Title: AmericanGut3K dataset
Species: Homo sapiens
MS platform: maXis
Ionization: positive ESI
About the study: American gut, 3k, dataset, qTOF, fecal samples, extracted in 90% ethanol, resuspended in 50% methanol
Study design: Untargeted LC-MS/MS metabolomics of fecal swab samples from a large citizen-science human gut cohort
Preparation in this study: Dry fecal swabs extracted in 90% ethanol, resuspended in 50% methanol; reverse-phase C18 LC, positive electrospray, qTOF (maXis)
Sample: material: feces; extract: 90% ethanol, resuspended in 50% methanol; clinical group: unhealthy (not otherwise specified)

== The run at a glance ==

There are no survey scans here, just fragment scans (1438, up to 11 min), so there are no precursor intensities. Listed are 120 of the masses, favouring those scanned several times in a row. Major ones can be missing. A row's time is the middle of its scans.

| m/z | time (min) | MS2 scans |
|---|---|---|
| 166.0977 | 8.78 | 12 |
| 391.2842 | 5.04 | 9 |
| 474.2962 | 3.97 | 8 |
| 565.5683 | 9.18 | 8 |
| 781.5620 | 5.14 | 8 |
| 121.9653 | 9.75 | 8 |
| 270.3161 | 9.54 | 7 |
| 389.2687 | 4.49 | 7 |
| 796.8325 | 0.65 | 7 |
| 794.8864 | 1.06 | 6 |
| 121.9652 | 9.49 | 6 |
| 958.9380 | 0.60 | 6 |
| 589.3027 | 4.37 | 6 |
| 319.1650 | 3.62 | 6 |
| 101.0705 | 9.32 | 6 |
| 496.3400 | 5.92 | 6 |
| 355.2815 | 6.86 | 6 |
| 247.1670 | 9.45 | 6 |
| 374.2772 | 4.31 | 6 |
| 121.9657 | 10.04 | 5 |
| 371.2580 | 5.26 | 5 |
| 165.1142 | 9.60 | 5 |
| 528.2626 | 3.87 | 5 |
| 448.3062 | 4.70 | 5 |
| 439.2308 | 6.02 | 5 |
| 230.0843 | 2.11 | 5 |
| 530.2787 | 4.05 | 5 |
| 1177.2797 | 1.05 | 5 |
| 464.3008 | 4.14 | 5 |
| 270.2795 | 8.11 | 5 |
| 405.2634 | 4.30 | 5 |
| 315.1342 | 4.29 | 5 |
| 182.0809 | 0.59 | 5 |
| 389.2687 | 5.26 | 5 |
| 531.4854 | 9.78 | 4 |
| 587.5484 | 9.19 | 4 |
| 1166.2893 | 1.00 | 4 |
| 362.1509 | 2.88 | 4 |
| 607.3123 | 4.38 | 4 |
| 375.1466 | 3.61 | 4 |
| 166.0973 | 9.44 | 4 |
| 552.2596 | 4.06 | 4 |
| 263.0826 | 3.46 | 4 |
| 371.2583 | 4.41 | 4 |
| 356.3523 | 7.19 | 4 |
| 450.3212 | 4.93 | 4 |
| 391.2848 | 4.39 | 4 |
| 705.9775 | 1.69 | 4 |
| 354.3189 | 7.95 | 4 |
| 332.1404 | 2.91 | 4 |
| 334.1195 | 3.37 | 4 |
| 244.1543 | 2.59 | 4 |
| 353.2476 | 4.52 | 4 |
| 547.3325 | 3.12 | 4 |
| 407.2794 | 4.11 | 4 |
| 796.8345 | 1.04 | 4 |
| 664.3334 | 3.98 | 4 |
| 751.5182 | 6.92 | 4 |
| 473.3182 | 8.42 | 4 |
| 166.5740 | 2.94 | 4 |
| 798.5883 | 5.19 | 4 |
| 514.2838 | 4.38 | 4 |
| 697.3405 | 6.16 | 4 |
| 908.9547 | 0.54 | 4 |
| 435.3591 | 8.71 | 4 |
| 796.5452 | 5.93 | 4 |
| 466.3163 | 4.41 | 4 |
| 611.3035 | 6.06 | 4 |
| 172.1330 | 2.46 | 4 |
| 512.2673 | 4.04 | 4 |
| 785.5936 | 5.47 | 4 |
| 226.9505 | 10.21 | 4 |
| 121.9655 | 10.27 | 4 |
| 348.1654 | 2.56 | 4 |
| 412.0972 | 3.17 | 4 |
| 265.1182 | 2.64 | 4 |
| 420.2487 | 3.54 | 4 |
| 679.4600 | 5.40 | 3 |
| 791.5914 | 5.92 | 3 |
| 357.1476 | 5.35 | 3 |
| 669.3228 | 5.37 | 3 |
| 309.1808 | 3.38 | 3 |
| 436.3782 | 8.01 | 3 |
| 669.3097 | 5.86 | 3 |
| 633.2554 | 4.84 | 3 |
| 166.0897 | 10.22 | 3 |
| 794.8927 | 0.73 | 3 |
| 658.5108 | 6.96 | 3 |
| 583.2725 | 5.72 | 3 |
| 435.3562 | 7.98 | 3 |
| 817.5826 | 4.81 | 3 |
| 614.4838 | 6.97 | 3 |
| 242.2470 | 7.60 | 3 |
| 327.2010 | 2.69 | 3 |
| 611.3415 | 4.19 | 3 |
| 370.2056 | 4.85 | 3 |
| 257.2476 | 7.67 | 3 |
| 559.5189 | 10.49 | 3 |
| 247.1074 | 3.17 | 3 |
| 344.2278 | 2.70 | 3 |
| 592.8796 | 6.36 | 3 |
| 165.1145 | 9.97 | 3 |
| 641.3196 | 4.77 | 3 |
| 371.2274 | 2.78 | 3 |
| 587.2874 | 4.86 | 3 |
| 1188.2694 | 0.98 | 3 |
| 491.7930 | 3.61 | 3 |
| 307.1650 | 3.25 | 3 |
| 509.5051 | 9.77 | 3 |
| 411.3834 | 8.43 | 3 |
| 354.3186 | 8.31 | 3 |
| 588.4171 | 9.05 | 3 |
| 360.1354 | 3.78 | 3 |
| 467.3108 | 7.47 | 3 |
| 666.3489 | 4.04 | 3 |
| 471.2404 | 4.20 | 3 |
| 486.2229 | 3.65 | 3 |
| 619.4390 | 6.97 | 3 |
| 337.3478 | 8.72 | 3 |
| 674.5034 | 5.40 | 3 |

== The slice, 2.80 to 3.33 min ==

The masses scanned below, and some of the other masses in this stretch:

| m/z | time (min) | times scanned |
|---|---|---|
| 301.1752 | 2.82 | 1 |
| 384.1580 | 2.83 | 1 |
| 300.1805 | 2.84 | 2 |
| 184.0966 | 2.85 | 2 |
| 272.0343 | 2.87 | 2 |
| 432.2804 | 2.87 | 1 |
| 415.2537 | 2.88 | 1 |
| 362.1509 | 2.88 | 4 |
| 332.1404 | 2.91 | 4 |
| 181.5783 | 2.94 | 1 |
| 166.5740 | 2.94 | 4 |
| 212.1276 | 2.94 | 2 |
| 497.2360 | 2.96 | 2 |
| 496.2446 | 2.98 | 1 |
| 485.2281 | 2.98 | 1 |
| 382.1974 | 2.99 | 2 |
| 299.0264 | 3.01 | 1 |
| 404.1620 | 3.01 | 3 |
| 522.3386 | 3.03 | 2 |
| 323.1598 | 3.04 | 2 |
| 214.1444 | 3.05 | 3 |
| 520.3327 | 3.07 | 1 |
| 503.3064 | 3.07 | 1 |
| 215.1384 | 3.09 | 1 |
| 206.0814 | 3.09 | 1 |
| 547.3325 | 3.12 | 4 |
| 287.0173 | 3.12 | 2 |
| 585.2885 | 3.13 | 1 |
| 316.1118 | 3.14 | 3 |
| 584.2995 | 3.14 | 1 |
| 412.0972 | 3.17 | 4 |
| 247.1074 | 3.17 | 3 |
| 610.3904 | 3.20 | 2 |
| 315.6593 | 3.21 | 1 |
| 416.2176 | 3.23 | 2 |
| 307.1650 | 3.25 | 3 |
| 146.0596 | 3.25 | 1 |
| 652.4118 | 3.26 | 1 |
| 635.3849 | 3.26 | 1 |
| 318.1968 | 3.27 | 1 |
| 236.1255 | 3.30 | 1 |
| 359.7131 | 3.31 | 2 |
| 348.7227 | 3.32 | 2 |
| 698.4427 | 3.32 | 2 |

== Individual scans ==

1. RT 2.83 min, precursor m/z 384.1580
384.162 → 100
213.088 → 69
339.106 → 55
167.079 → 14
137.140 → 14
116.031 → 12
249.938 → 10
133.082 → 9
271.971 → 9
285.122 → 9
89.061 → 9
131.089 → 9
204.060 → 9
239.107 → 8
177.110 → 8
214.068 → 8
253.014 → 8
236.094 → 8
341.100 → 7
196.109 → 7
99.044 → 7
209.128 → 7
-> Fragments with one fitting formula: 99.044 C5H7O2+.

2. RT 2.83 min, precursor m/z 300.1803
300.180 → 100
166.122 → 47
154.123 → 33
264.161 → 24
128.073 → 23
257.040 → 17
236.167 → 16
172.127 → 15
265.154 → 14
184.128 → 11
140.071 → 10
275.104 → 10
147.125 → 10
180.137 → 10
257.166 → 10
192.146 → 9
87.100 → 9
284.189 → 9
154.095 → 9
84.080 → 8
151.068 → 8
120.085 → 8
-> Ion formula probably C15H26NO5+.

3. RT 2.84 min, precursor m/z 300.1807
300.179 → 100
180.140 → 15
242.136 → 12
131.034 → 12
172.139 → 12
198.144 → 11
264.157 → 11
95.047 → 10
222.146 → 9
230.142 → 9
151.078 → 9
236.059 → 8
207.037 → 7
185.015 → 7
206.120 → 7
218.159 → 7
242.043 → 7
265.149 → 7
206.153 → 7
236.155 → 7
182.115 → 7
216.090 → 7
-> Ion formula probably C15H26NO5+. A better scan would help confirm this.

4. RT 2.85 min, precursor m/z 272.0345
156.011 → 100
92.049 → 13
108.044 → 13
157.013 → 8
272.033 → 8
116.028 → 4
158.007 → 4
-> Fragments with one fitting formula: 108.044 C6H6NO+, 92.049 C6H6N+. Candidate ion formulas, none certain: C7H15NO6PS+ 0.19.

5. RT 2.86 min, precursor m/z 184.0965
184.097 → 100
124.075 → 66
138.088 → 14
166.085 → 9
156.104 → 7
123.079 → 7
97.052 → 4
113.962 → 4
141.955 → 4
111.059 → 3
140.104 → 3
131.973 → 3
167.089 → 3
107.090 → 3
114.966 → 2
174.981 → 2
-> C9H14NO3+; most likely C9H13NO3 as [M+H]+. No structure assigned. A better scan would help confirm this.
Structure candidates for C9H13NO3 [M+H]+, most likely first:
- CC1(C)OC(=O)C2C(=O)NCCC21: 0.06
- O=C(O)CC12CCCN1C(=O)CC2 (in silico): 0.04
- other: 0.90
Assigned peaks:
- 184.097 C9H14NO3+ precursor
- 166.085 C9H12NO2+ loss of H2O
- 124.075 C7H10NO+ loss of C2H4O2
- 123.079 C8H11O+ loss of CH3NO2

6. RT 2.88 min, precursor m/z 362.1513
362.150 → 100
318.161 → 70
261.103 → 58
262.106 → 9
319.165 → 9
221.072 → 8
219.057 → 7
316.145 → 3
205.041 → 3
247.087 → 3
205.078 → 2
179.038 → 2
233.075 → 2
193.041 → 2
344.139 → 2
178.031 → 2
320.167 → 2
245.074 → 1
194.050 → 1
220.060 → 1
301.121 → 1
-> Levofloxacin, C18H20FN3O4, [M+H]+, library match (level 2). SMILES CC1COc2c(N3CCN(C)CC3)c(F)cc3c(=O)c(C(=O)O)cn1c23. Compound class: Organoheterocyclic compounds > Quinolines and derivatives.
Assigned peaks:
- 362.150 C18H21FN3O4+ precursor
- 344.139 C18H19FN3O3+ loss of H2O
- 318.161 C17H21FN3O2+ loss of CO2
- 316.145 C17H19FN3O2+ loss of CH2O2
- 261.103 C14H14FN2O2+
- 233.075 C17H10F+
- 205.041 C10H6FN2O2+
- 193.041 C9H6FN2O2+

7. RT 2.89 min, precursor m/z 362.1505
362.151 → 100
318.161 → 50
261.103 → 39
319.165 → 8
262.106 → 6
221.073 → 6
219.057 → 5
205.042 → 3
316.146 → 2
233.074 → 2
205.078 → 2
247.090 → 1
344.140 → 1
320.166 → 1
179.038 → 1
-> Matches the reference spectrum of Levofloxacin. Formula C18H20FN3O4, ion [M+H]+, structure CC1COc2c(N3CCN(C)CC3)c(F)cc3c(=O)c(C(=O)O)cn1c23. Belongs to Organoheterocyclic compounds > Quinolines and derivatives.
Assigned peaks:
- 362.151 C18H21FN3O4+ precursor
- 344.140 C18H19FN3O3+ loss of H2O
- 318.161 C17H21FN3O2+ loss of CO2
- 316.146 C17H19FN3O2+ loss of CH2O2
- 261.103 C14H14FN2O2+

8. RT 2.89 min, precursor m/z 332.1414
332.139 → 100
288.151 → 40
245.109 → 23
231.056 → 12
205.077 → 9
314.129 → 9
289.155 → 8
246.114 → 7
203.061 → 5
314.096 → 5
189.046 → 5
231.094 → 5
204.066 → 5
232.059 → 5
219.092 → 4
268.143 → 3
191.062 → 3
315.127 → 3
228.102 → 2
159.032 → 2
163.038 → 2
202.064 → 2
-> C17H19FN3O3+; most likely C17H18FN3O3 as [M+H]+. No structure assigned.

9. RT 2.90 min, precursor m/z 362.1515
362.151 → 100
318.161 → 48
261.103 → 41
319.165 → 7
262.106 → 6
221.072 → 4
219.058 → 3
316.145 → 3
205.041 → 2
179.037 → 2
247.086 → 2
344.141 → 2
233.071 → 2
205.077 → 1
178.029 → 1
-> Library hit: Levofloxacin; C18H20FN3O4; [M+H]+; CC1COc2c(N3CCN(C)CC3)c(F)cc3c(=O)c(C(=O)O)cn1c23. Class: Organoheterocyclic compounds / Quinolines and derivatives.
Assigned peaks:
- 362.151 C18H21FN3O4+ precursor
- 344.141 C18H19FN3O3+ loss of H2O
- 318.161 C17H21FN3O2+ loss of CO2
- 316.145 C17H19FN3O2+ loss of CH2O2
- 261.103 C14H14FN2O2+
- 205.077 C11H10FN2O+
- 205.041 C10H6FN2O2+

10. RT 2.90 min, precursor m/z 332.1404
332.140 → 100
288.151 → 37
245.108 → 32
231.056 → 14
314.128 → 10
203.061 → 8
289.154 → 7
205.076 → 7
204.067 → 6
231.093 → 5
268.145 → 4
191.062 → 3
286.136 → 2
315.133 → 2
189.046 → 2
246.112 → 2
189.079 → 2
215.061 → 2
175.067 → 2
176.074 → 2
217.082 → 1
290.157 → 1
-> C17H19FN3O3+; most likely C17H18FN3O3 as [M+H]+. No structure assigned. Class: Quinolines and derivatives.
Assigned peaks:
- 332.140 C17H19FN3O3+ precursor
- 314.128 C17H17FN3O2+ loss of H2O
- 288.151 C16H19FN3O+ loss of CO2
- 245.108 C14H14FN2O+ loss of C3H5NO2
- 231.093 C13H12FN2O+
- 231.056 C12H8FN2O2+
- 215.061 C12H8FN2O+
- 204.067 C14H8N2+•
- 203.061 C11H8FN2O+
- 191.062 C10H8FN2O+
- 189.046 C10H6FN2O+
- 175.067 C10H8FN2+

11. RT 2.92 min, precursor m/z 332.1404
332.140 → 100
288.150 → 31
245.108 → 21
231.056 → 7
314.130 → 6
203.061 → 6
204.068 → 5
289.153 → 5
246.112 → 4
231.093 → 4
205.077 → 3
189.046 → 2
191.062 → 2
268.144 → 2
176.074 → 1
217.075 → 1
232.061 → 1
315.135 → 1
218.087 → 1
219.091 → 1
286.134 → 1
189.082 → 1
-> C17H19FN3O3+; most likely C17H18FN3O3 as [M+H]+. No structure assigned. Class: Quinolines and derivatives.
Assigned peaks:
- 332.140 C17H19FN3O3+ precursor
- 314.130 C17H17FN3O2+ loss of H2O
- 288.150 C16H19FN3O+ loss of CO2
- 245.108 C14H14FN2O+ loss of C3H5NO2
- 231.093 C13H12FN2O+
- 231.056 C12H8FN2O2+
- 217.075 C15H9N2+
- 205.077 C11H10FN2O+
- 191.062 C10H8FN2O+
- 189.046 C10H6FN2O+

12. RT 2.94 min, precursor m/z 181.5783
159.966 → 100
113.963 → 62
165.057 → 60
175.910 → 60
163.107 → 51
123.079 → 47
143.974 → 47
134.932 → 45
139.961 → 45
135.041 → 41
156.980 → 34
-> Reads as inorganic or metal-containing ion.

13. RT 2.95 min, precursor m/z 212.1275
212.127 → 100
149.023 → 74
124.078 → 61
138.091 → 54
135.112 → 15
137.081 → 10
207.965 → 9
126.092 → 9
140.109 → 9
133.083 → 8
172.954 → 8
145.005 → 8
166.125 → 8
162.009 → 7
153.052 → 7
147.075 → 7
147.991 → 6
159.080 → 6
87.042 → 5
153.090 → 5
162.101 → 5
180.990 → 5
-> Ion formula probably C11H18NO3+. A better scan would help confirm this.

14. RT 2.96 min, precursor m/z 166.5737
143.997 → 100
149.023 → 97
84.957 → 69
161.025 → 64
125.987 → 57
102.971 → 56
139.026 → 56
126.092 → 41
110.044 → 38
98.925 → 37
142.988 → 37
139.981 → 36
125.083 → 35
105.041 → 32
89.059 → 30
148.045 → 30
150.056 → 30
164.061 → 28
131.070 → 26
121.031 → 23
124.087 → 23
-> Not annotated.

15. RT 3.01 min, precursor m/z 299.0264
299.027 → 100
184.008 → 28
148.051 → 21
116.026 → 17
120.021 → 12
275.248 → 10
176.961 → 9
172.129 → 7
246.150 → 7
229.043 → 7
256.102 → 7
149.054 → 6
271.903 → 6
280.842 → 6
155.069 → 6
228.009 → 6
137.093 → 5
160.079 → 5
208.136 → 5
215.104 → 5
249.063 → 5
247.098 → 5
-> Ion formula probably C10H11N4O3S2+. A better scan would help confirm this.

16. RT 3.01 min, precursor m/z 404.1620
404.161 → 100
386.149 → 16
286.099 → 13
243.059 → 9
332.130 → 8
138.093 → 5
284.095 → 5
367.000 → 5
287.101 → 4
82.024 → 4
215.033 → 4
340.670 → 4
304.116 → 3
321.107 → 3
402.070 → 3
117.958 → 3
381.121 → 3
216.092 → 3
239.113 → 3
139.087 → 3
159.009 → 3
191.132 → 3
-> Mass differences fit H2O to 386.149. Candidate ion formulas, none certain: C20H23FN3O5+ 0.91. The first would be C20H22FN3O5 as [M+H]+. Under C20H23FN3O5+: fragment formulas: 386.149 C20H21FN3O4+, 304.116 C16H18NO5+, 216.092 C12H11FN3+, 215.033 C12H7O4+, 159.009 C6H4FO4+, 139.087 C4H12FN2O2+, 138.093 C5H13FNO2+.

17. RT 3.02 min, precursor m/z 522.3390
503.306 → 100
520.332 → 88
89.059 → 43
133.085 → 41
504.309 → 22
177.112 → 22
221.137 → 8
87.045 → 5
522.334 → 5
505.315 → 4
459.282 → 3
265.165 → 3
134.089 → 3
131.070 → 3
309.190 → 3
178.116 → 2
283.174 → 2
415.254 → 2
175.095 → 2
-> Tentatively undecaethylene glycol, OCCOCCOCCOCCOCCOCCOCCOCCOCCOCCOCCO (C22H46O12, [M+NH4]+). What was isolated is the M+2 isotope of that ion.

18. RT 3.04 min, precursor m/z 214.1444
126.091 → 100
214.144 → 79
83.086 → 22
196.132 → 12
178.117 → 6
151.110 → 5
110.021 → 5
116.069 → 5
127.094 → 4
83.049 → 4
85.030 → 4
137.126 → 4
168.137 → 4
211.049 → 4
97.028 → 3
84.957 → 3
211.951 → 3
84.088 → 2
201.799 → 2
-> Ion formula C11H20NO3+; adduct and structure open.
Assigned peaks:
- 214.144 C11H20NO3+ precursor
- 196.132 C11H18NO2+ loss of H2O
- 126.091 C7H12NO+ loss of C4H8O2
- 116.069 C5H10NO2+ loss of C6H10O
- 83.086 C6H11+
- 83.049 C5H7O+

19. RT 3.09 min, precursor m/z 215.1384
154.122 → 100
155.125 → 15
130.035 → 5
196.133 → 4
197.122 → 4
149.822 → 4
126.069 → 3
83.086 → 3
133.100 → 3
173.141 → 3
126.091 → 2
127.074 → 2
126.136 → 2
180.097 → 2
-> Tentatively Dethiobiotin, CC1NC(=O)NC1CCCCCC(=O)O (C10H18N2O3, [M+H]+). A better scan would help confirm this.
Structure candidates for C10H18N2O3 [M+H]+, most likely first:
- Dethiobiotin, CC1NC(=O)NC1CCCCCC(=O)O: 0.67
- other: 0.33
Assigned peaks:
- 154.122 C9H16NO+ loss of CH3NO2

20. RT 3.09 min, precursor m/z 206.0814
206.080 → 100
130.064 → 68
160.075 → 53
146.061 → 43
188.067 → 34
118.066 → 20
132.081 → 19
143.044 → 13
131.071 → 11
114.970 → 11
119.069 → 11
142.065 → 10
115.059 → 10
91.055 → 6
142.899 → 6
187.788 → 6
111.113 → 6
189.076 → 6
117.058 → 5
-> Likely Indolelactic acid, O=C(O)C(O)Cc1c[nH]c2ccccc12 (C11H11NO3, [M+H]+).

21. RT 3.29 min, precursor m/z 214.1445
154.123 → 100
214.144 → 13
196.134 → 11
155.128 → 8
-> Ion formula probably C11H20NO3+. Another ion of the same compound would help confirm this.
Assigned peaks:
- 214.144 C11H20NO3+ precursor
- 154.123 C9H16NO+ loss of C2H4O2

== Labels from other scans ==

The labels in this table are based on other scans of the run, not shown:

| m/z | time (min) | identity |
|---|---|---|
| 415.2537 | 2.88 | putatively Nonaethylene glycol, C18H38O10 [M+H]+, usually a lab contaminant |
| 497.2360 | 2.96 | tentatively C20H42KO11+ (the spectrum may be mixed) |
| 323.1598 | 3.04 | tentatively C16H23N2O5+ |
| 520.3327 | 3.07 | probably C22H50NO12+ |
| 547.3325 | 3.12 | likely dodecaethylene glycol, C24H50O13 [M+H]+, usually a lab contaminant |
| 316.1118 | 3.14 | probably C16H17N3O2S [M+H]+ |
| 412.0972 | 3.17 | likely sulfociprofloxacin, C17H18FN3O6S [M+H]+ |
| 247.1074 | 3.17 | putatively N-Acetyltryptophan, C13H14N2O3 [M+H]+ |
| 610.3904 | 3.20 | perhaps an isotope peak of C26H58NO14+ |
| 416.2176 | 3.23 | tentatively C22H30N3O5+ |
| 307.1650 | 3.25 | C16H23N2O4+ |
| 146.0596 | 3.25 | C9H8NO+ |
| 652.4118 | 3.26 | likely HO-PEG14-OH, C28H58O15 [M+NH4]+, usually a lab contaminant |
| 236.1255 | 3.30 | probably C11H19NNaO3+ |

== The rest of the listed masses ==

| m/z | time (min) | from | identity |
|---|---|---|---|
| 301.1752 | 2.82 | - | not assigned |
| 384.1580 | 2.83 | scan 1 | not assigned |
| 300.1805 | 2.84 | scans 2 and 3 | tentatively C15H26NO5+ |
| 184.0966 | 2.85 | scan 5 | probably C9H13NO3 [M+H]+ |
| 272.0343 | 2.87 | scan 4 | not assigned |
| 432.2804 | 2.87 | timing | probably [M+NH4]+ of the molecule that gives 415.2537 (putatively Nonaethylene glycol), usually a lab contaminant |
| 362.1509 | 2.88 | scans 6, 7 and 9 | putatively Levofloxacin, C18H20FN3O4 [M+H]+ |
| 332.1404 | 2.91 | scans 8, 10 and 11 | probably C17H18FN3O3 [M+H]+ |
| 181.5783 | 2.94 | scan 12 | probably an inorganic or metal-containing ion |
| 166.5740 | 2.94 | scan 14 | not assigned |
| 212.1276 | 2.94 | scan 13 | tentatively C11H18NO3+ |
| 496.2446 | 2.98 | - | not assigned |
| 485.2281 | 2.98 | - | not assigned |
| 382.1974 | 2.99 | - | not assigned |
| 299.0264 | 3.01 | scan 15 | tentatively C10H11N4O3S2+ |
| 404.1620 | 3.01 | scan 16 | not assigned |
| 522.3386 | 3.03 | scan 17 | perhaps an isotope peak of C22H50NO12+ |
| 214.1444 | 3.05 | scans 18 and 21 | C11H20NO3+ |
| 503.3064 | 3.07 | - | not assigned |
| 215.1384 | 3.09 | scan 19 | tentatively Dethiobiotin, C10H18N2O3 [M+H]+ |
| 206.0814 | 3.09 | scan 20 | likely Indolelactic acid, C11H11NO3 [M+H]+ |
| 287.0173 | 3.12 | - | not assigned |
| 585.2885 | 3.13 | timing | probably [M+K]+ of the molecule that gives 547.3325 (likely dodecaethylene glycol), usually a lab contaminant |
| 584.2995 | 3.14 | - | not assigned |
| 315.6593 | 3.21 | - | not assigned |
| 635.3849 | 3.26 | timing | probably [M+H]+ of the molecule that gives 652.4118 (likely HO-PEG14-OH), usually a lab contaminant |
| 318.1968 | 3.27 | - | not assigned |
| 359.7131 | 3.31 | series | likely a PEG-type polymer or detergent, one of a series 44.026 Da apart in neutral mass |
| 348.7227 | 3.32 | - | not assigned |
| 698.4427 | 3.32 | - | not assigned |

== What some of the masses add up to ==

- At 2.88 min, 2 masses probably come from one molecule, putatively Nonaethylene glycol (C18H38O10), usually a lab contaminant: 415.2537 [M+H]+ and 432.2804 [M+NH4]+.
- At 3.12 min, 2 masses probably come from one molecule, likely dodecaethylene glycol (C24H50O13), usually a lab contaminant: 547.3325 [M+H]+ and 585.2885 [M+K]+.
- At 3.26 min, 2 masses probably come from one molecule, likely HO-PEG14-OH (C28H58O15), usually a lab contaminant: 652.4118 [M+NH4]+ and 635.3849 [M+H]+.